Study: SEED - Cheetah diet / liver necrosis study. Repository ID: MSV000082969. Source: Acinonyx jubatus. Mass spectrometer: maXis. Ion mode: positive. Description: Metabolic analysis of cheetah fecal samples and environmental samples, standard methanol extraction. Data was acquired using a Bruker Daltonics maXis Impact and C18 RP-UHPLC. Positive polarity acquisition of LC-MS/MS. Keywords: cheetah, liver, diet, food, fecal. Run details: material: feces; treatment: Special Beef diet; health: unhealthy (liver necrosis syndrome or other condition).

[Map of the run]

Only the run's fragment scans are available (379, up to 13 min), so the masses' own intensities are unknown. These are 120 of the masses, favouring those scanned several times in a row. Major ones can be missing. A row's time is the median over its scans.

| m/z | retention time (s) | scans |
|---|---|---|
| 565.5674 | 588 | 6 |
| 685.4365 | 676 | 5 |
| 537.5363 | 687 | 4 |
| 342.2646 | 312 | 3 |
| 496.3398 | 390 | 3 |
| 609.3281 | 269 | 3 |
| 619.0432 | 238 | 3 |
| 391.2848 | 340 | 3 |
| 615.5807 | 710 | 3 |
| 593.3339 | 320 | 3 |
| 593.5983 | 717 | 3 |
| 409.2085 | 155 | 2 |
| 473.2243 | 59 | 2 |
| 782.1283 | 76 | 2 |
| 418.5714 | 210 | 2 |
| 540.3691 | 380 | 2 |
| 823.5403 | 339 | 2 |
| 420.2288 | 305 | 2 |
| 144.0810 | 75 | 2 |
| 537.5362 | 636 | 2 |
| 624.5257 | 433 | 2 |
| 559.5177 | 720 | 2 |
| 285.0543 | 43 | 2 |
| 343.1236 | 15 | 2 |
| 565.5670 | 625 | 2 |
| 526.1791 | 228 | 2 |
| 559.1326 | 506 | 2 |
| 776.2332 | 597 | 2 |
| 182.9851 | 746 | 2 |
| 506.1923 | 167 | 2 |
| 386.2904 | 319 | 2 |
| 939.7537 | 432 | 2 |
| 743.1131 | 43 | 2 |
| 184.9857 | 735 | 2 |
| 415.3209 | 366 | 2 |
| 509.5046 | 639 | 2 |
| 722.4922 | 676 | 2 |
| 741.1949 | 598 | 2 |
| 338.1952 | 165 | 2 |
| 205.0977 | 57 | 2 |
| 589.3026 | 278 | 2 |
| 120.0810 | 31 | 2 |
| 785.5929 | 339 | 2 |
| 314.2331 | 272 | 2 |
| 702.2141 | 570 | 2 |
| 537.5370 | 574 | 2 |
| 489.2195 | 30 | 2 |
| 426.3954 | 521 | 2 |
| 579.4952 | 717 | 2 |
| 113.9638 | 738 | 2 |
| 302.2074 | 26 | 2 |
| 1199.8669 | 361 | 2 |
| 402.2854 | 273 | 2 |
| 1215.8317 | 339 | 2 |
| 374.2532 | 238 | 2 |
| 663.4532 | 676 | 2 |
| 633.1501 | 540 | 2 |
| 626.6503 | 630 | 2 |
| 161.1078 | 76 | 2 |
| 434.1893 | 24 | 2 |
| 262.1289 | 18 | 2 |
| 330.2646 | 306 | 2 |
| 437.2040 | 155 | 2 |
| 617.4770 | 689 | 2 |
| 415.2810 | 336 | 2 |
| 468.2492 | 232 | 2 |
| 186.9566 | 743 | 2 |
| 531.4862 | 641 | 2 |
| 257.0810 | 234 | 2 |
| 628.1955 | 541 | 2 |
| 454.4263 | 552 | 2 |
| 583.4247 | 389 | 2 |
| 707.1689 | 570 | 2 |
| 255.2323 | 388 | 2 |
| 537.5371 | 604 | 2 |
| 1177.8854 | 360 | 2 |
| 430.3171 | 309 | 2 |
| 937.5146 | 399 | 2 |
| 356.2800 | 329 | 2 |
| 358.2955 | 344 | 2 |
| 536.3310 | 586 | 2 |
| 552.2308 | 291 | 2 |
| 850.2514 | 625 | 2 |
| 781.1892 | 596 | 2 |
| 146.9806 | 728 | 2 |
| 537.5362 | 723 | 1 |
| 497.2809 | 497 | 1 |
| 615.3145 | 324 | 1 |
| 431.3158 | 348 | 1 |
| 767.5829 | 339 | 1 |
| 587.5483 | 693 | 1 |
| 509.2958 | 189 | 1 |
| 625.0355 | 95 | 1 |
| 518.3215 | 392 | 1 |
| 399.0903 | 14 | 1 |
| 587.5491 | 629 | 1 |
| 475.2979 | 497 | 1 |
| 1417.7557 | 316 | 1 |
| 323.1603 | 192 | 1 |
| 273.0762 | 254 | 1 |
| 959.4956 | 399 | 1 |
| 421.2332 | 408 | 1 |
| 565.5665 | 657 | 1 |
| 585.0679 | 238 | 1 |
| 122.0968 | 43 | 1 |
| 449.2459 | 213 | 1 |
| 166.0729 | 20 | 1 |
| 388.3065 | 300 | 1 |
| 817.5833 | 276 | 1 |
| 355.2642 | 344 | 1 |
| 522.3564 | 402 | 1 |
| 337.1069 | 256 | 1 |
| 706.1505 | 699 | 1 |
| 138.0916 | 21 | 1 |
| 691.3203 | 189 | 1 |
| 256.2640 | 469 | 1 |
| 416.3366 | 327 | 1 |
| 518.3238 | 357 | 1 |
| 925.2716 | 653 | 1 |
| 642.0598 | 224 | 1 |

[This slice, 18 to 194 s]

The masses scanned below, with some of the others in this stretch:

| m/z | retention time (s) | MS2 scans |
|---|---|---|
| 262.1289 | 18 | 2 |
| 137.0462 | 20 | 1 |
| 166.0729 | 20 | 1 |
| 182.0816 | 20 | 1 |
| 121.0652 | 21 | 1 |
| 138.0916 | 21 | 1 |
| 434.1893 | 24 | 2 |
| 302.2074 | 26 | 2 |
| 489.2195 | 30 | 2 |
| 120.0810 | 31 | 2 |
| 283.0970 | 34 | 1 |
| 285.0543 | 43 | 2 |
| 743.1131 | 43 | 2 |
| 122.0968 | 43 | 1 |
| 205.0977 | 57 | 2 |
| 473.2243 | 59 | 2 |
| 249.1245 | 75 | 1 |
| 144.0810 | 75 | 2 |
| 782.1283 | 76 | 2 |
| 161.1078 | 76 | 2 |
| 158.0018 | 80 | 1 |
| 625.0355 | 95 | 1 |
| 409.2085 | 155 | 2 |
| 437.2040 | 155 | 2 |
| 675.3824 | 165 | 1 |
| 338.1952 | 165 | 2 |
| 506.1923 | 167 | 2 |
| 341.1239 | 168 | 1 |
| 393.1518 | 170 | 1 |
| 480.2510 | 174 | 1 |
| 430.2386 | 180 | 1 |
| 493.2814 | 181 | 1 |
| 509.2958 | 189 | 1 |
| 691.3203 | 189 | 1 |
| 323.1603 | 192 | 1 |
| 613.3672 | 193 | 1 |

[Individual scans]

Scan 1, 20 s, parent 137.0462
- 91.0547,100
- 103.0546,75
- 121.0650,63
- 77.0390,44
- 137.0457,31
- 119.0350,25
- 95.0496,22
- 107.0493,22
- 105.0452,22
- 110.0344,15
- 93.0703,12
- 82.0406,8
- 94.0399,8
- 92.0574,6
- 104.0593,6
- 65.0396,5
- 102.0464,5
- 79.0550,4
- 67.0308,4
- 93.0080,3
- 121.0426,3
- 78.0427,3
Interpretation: Ion formula C5H5N4O+; adduct and structure open. Much of the strong signal is not assigned to this ion.

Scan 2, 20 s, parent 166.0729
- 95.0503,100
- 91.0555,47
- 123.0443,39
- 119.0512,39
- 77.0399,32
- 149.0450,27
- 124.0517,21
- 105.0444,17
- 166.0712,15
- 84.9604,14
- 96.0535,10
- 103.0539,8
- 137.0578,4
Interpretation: By mass alone: 149.0450 C5H9O5+, 123.0443 C7H7O2+, 105.0444 C6H5N2+. Formula: undetermined. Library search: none.

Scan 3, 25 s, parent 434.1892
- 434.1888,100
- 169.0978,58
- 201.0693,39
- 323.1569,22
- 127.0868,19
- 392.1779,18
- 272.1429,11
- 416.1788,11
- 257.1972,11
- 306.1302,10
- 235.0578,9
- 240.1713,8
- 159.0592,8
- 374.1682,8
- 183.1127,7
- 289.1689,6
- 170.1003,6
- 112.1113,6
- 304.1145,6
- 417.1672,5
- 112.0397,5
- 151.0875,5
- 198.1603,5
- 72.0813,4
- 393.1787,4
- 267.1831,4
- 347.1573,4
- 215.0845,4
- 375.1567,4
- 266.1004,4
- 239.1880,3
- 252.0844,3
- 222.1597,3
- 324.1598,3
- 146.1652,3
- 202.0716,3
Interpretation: Likely formula C17H31N5O4S2 ([M+H]+, ion C17H32N5O4S2+). Class: Carboxylic acids and derivatives.
Fragment ions: 72.0813 C4H10N+; 112.0397 C5H6NO2+; 127.0868 C6H11N2O+; 146.1652 C7H20N3+; 151.0875 C8H11N2O+; 159.0592 C6H11N2OS+; 169.0978 C8H13N2O2+; 183.1127 C9H15N2O2+; 198.1603 C10H20N3O+; 201.0693 C8H13N2O2S+; 215.0845 C9H15N2O2S+; 222.1597 C12H20N3O+; 239.1880 C12H23N4O+; 240.1713 C12H22N3O2+; 257.1972 C12H25N4O2+; 266.1004 C9H20N3O2S2+; 267.1831 C13H23N4O2+; 272.1429 C12H22N3O2S+; 289.1689 C12H25N4O2S+; 304.1145 C12H22N3O2S2+; 306.1302 C12H24N3O2S2+; 323.1569 C12H27N4O2S2+; 347.1573 C14H27N4O2S2+; 374.1682 C15H28N5O2S2+; 392.1779 C15H30N5O3S2+; 416.1788 C17H30N5O3S2+; 434.1888 C17H32N5O4S2+ (precursor)

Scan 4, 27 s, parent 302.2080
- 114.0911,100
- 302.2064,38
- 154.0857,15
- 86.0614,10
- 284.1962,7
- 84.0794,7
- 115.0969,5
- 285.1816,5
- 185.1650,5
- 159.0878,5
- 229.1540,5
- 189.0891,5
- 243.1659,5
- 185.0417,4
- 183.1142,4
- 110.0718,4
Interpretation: Candidate ion formulas, none certain: C14H28N3O4+ 0.93. If right, neutral C14H27N3O4, [M+H]+. If C14H28N3O4+: peaks explained: 285.1816 C14H25N2O4+, 185.1650 C10H21N2O+, 183.1142 C9H15N2O2+, 154.0857 C8H12NO2+, 114.0911 C6H12NO+, 110.0718 C5H8N3+. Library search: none.

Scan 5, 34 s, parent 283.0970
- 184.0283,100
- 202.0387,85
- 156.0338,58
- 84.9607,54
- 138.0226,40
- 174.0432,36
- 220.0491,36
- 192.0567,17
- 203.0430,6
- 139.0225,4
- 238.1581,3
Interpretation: Likely calcium adduct ion: CaC11H19N2O4+.

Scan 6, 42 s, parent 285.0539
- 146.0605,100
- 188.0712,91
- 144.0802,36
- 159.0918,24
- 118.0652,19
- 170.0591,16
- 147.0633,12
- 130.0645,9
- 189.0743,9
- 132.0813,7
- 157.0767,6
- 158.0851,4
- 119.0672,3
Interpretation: Likely 3-(1H-indol-3-yl)-2-(sulfoamino)propanoic acid, O=C(O)C(Cc1c[nH]c2ccccc12)NS(=O)(=O)O (C11H12N2O5S, [M+H]+).
Fragment ions: 118.0652 C8H8N+ (piece *c1c[nH]c2ccccc12); 130.0645 C9H8N+ indolylmethyl (quinolinium); 132.0813 C9H10N+ (piece *Cc1c[nH]c2ccccc12); 144.0802 C10H10N+; 146.0605 C9H8NO+; 157.0767 C10H9N2+; 159.0918 C10H11N2+ tryptophan immonium; 188.0712 C11H10NO2+ (piece *C(Cc1c[nH]c2ccccc12)C(=O)O)
Chance of each structure for C11H12N2O5S [M+H]+: 73% 3-(1H-indol-3-yl)-2-(sulfoamino)propanoic acid, O=C(O)C(Cc1c[nH]c2ccccc12)NS(=O)(=O)O; 27% not listed

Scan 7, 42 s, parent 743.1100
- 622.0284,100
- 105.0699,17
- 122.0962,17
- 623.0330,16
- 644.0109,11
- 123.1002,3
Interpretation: By mass alone: 122.0962 C8H12N+, 105.0699 C8H9+. Formula: undetermined. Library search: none.

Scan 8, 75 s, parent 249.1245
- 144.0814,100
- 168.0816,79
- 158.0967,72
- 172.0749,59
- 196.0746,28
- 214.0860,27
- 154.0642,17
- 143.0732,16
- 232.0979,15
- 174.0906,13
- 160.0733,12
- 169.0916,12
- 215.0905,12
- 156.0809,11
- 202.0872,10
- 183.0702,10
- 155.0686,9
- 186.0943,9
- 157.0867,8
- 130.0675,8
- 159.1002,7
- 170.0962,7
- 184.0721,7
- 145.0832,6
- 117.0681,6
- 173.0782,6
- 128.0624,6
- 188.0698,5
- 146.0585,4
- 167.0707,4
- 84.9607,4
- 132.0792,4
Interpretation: Likely formula C13H16N2O3 ([M+H]+, ion C13H17N2O3+).
Fragment ions: 143.0732 C10H9N+•; 144.0814 C10H10N+; 156.0809 C11H10N+; 157.0867 C8H13O3+; 158.0967 C11H12N+; 168.0816 C12H10N+; 170.0962 C12H12N+; 202.0872 C12H12NO2+; 214.0860 C13H12NO2+; 232.0979 C13H14NO3+
Chance of each structure for C13H16N2O3 [M+H]+: 26% 2-amino-3-[2-(2-hydroxyethyl)-1H-indol-3-yl]propanoic acid, NC(Cc1c(CCO)[nH]c2ccccc12)C(=O)O; 6% NC(CC12COCC1Nc1ccccc12)C(=O)O; 4% NC(CC12CCOC1Nc1ccccc12)C(=O)O; 4% NC(CC12OCCC1Nc1ccccc12)C(=O)O; 60% not listed

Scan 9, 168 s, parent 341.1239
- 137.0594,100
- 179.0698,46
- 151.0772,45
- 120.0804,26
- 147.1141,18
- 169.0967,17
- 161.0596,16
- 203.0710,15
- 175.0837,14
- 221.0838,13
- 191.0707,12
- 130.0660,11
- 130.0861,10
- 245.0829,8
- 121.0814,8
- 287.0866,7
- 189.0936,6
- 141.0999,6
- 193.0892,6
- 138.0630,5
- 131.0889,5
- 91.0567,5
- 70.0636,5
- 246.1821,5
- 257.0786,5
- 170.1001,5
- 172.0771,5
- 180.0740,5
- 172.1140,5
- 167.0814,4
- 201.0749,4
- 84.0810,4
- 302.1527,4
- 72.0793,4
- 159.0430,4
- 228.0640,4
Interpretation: Neutral losses: C6H12O6 to 161.0596. By mass alone: 130.0660 C9H8N+, 120.0804 C8H10N+. Often a marker: 120.0804 (phenylalanine immonium); isomers are possible. Formula: undetermined. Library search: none.

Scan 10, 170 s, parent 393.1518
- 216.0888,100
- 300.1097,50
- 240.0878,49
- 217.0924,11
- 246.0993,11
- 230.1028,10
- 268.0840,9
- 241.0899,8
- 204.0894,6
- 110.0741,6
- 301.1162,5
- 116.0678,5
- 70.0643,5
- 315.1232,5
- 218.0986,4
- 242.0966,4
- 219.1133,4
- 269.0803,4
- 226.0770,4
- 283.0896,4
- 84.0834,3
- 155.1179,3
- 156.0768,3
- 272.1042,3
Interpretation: Tentatively COC(=O)NC(C(=O)OC)C(O)Cc1c(C)nc2n(C)c3nc[nH]c3c(=O)n12 (C16H20N6O6, [M+H]+). Class: Carboxylic acids and derivatives.
Fragment ions: 204.0894 C9H10N5O+; 216.0888 C10H10N5O+; 219.1133 C12H15N2O2+; 230.1028 C10H16NO5+; 246.0993 C11H12N5O2+; 268.0840 C13H10N5O2+; 300.1097 C14H14N5O3+; 301.1162 C11H17N4O6+
Chance of each structure for C16H20N6O6 [M+H]+: 63% COC(=O)NC(C(=O)OC)C(O)Cc1c(C)nc2n(C)c3nc[nH]c3c(=O)n12; 3% COC(=O)NC(CC(O)c1c(C)nc2n(C)c3nc[nH]c3c(=O)n12)C(=O)OC (in silico); 34% not listed

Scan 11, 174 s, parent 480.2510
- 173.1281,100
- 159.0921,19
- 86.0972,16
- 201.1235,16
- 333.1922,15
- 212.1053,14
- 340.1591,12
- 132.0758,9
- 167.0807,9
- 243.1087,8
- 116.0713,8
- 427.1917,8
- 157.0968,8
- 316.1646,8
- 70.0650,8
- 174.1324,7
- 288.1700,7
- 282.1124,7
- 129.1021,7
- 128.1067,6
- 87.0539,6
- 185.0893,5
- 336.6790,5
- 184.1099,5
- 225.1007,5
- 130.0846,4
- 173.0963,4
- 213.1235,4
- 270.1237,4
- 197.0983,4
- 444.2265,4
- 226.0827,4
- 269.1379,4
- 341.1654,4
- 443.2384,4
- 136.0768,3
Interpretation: By mass alone: 159.0921 C10H11N2+, 116.0713 C5H10NO2+, 86.0972 C5H12N+, 70.0650 C4H8N+. Often a marker: 159.0921 (tryptophan immonium), 86.0972 (leucine or isoleucine immonium); isomers are possible. Formula: undetermined. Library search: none.

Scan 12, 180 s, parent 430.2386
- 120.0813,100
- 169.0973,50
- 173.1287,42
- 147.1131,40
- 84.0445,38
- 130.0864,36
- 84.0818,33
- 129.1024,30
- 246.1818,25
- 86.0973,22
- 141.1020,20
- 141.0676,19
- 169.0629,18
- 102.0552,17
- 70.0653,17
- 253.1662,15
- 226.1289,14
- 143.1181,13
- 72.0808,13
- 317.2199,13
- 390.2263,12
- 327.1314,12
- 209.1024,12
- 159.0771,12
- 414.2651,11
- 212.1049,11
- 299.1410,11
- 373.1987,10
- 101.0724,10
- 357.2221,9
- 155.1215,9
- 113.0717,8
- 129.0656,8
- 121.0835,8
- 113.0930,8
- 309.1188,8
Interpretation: By mass alone: 173.1287 C8H17N2O2+, 159.0771 C6H11N2O3+, 147.1131 C6H15N2O2+, 143.1181 C7H15N2O+, 130.0864 C6H12NO2+, 129.1024 C6H13N2O+, 129.0656 C5H9N2O2+, 120.0813 C8H10N+, 113.0717 C5H9N2O+, 102.0552 C4H8NO2+, 86.0973 C5H12N+, 84.0445 C4H6NO+, 72.0808 C4H10N+, 70.0653 C4H8N+. Often a marker: 120.0813 (phenylalanine immonium), 86.0973 (leucine or isoleucine immonium), 84.0445 (glutamate or glutamine fragment); isomers are possible. Formula: undetermined. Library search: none.

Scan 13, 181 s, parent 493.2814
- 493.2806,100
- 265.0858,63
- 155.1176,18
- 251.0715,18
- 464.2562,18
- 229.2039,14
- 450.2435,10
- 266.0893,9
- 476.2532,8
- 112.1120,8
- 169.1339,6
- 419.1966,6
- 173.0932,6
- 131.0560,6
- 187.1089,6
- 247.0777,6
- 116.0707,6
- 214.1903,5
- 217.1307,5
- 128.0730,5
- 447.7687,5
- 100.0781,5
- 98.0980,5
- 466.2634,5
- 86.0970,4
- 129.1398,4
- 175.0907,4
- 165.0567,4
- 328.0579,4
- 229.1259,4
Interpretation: Likely formula C28H36N4O4 ([M+H]+, ion C28H37N4O4+).
Fragment ions: 86.0970 C5H12N+; 112.1120 C7H14N+; 116.0707 C5H10NO2+; 129.1398 C7H17N2+; 155.1176 C8H15N2O+; 169.1339 C9H17N2O+; 173.0932 C7H13N2O3+; 187.1089 C8H15N2O3+; 217.1307 C8H17N4O3+; 251.0715 C16H11O3+; 265.0858 C17H13O3+; 419.1966 C25H27N2O4+; 464.2562 C27H34N3O4+; 493.2806 C28H37N4O4+ (precursor)
Chance of each structure for C28H36N4O4 [M+H]+: 27% O=C1C2c3cc(ccc3OC2c2ccc(O)cc2)C2CC(O)=NCCCN1CCCCNCCCN2; 15% O=C1CC2NCCCNCCCCN(CCCN1)C(=O)C=Cc1ccc(O)c(c1)Oc1ccc2cc1; 14% O=C1CC2NCCCNCCCCN(CCCN1)C(=O)C1c3c(cccc32)OC1c1ccc(O)cc1; 44% not listed

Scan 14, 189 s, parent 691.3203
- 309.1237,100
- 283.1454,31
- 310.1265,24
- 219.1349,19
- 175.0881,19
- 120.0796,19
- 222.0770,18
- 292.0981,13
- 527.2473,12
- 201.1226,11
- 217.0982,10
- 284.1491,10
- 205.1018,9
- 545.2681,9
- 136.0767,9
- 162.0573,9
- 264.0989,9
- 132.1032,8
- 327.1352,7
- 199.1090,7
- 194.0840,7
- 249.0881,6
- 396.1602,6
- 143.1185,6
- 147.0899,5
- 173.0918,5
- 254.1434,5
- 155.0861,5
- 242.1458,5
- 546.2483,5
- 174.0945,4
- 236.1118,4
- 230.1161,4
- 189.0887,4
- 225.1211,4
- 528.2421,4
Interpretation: Best ion formula, uncertain: C33H47N4O12+.
Fragment ions: 132.1032 C6H14NO2+; 136.0767 C8H10NO+; 143.1185 C7H15N2O+; 155.0861 C12H11+; 173.0918 C7H13N2O3+; 199.1090 C9H15N2O3+; 205.1018 C16H13+; 217.0982 C12H13N2O2+; 219.1349 C9H19N2O4+; 222.0770 C11H12NO4+; 249.0881 C12H13N2O4+; 264.0989 C12H14N3O4+; 283.1454 C17H19N2O2+; 292.0981 C18H14NO3+; 309.1237 C18H17N2O3+; 327.1352 C18H19N2O4+; 527.2473 C24H37N3O10+•; 545.2681 C32H37N2O6+

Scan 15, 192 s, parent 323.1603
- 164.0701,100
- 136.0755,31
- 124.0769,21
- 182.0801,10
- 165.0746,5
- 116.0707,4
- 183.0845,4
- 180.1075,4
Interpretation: Ion formula C16H23N2O5+; adduct and structure open. A better scan would help confirm this.
Fragment ions: 116.0707 C5H10NO2+; 124.0769 C7H10NO+; 136.0755 C8H10NO+; 164.0701 C9H10NO2+

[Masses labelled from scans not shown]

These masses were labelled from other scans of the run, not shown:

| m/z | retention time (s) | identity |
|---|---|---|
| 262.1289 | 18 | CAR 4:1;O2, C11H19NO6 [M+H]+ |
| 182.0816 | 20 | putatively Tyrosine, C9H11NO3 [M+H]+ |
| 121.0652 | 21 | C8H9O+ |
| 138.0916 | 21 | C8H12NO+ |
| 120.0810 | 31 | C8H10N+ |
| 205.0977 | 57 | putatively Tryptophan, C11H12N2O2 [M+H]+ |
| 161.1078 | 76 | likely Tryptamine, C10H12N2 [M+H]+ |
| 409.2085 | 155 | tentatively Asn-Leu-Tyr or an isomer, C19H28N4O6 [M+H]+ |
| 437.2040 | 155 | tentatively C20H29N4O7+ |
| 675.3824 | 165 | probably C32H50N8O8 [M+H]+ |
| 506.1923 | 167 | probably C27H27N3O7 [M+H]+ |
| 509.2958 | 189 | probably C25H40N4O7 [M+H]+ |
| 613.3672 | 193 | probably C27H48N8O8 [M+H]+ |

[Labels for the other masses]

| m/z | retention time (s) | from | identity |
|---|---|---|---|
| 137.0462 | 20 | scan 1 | probably C5H5N4O+ (the spectrum may be mixed) |
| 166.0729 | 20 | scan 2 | not assigned |
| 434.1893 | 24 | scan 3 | probably C17H31N5O4S2 [M+H]+ |
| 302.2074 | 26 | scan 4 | not assigned |
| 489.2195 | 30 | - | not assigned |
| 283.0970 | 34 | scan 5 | probably a calcium adduct ion |
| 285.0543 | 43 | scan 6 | likely 3-(1H-indol-3-yl)-2-(sulfoamino)propanoic acid, C11H12N2O5S [M+H]+ |
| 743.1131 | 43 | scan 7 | not assigned |
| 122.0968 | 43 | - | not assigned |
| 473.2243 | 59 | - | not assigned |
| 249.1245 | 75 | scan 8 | probably C13H16N2O3 [M+H]+ |
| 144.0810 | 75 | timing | probably [M+H-NH3]+ of the molecule that gives 161.1078 (likely Tryptamine) |
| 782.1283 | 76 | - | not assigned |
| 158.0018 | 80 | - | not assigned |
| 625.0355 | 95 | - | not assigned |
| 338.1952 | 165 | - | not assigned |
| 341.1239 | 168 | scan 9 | not assigned |
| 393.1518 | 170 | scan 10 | tentatively COC(=O)NC(C(=O)OC)C(O)Cc1c(C)nc2n(C)c3nc[nH]c3c(=O)n12, C16H20N6O6 [M+H]+ |
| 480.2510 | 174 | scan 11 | not assigned |
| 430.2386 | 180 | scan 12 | not assigned |
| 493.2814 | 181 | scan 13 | probably C28H36N4O4 [M+H]+ |
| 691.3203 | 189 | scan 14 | tentatively C33H47N4O12+ |
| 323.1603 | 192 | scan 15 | probably C16H23N2O5+ |

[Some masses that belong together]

- At 76 s, 2 masses probably come from one molecule, likely Tryptamine (C10H12N2): 161.1078 [M+H]+ and 144.0810 [M+H-NH3]+.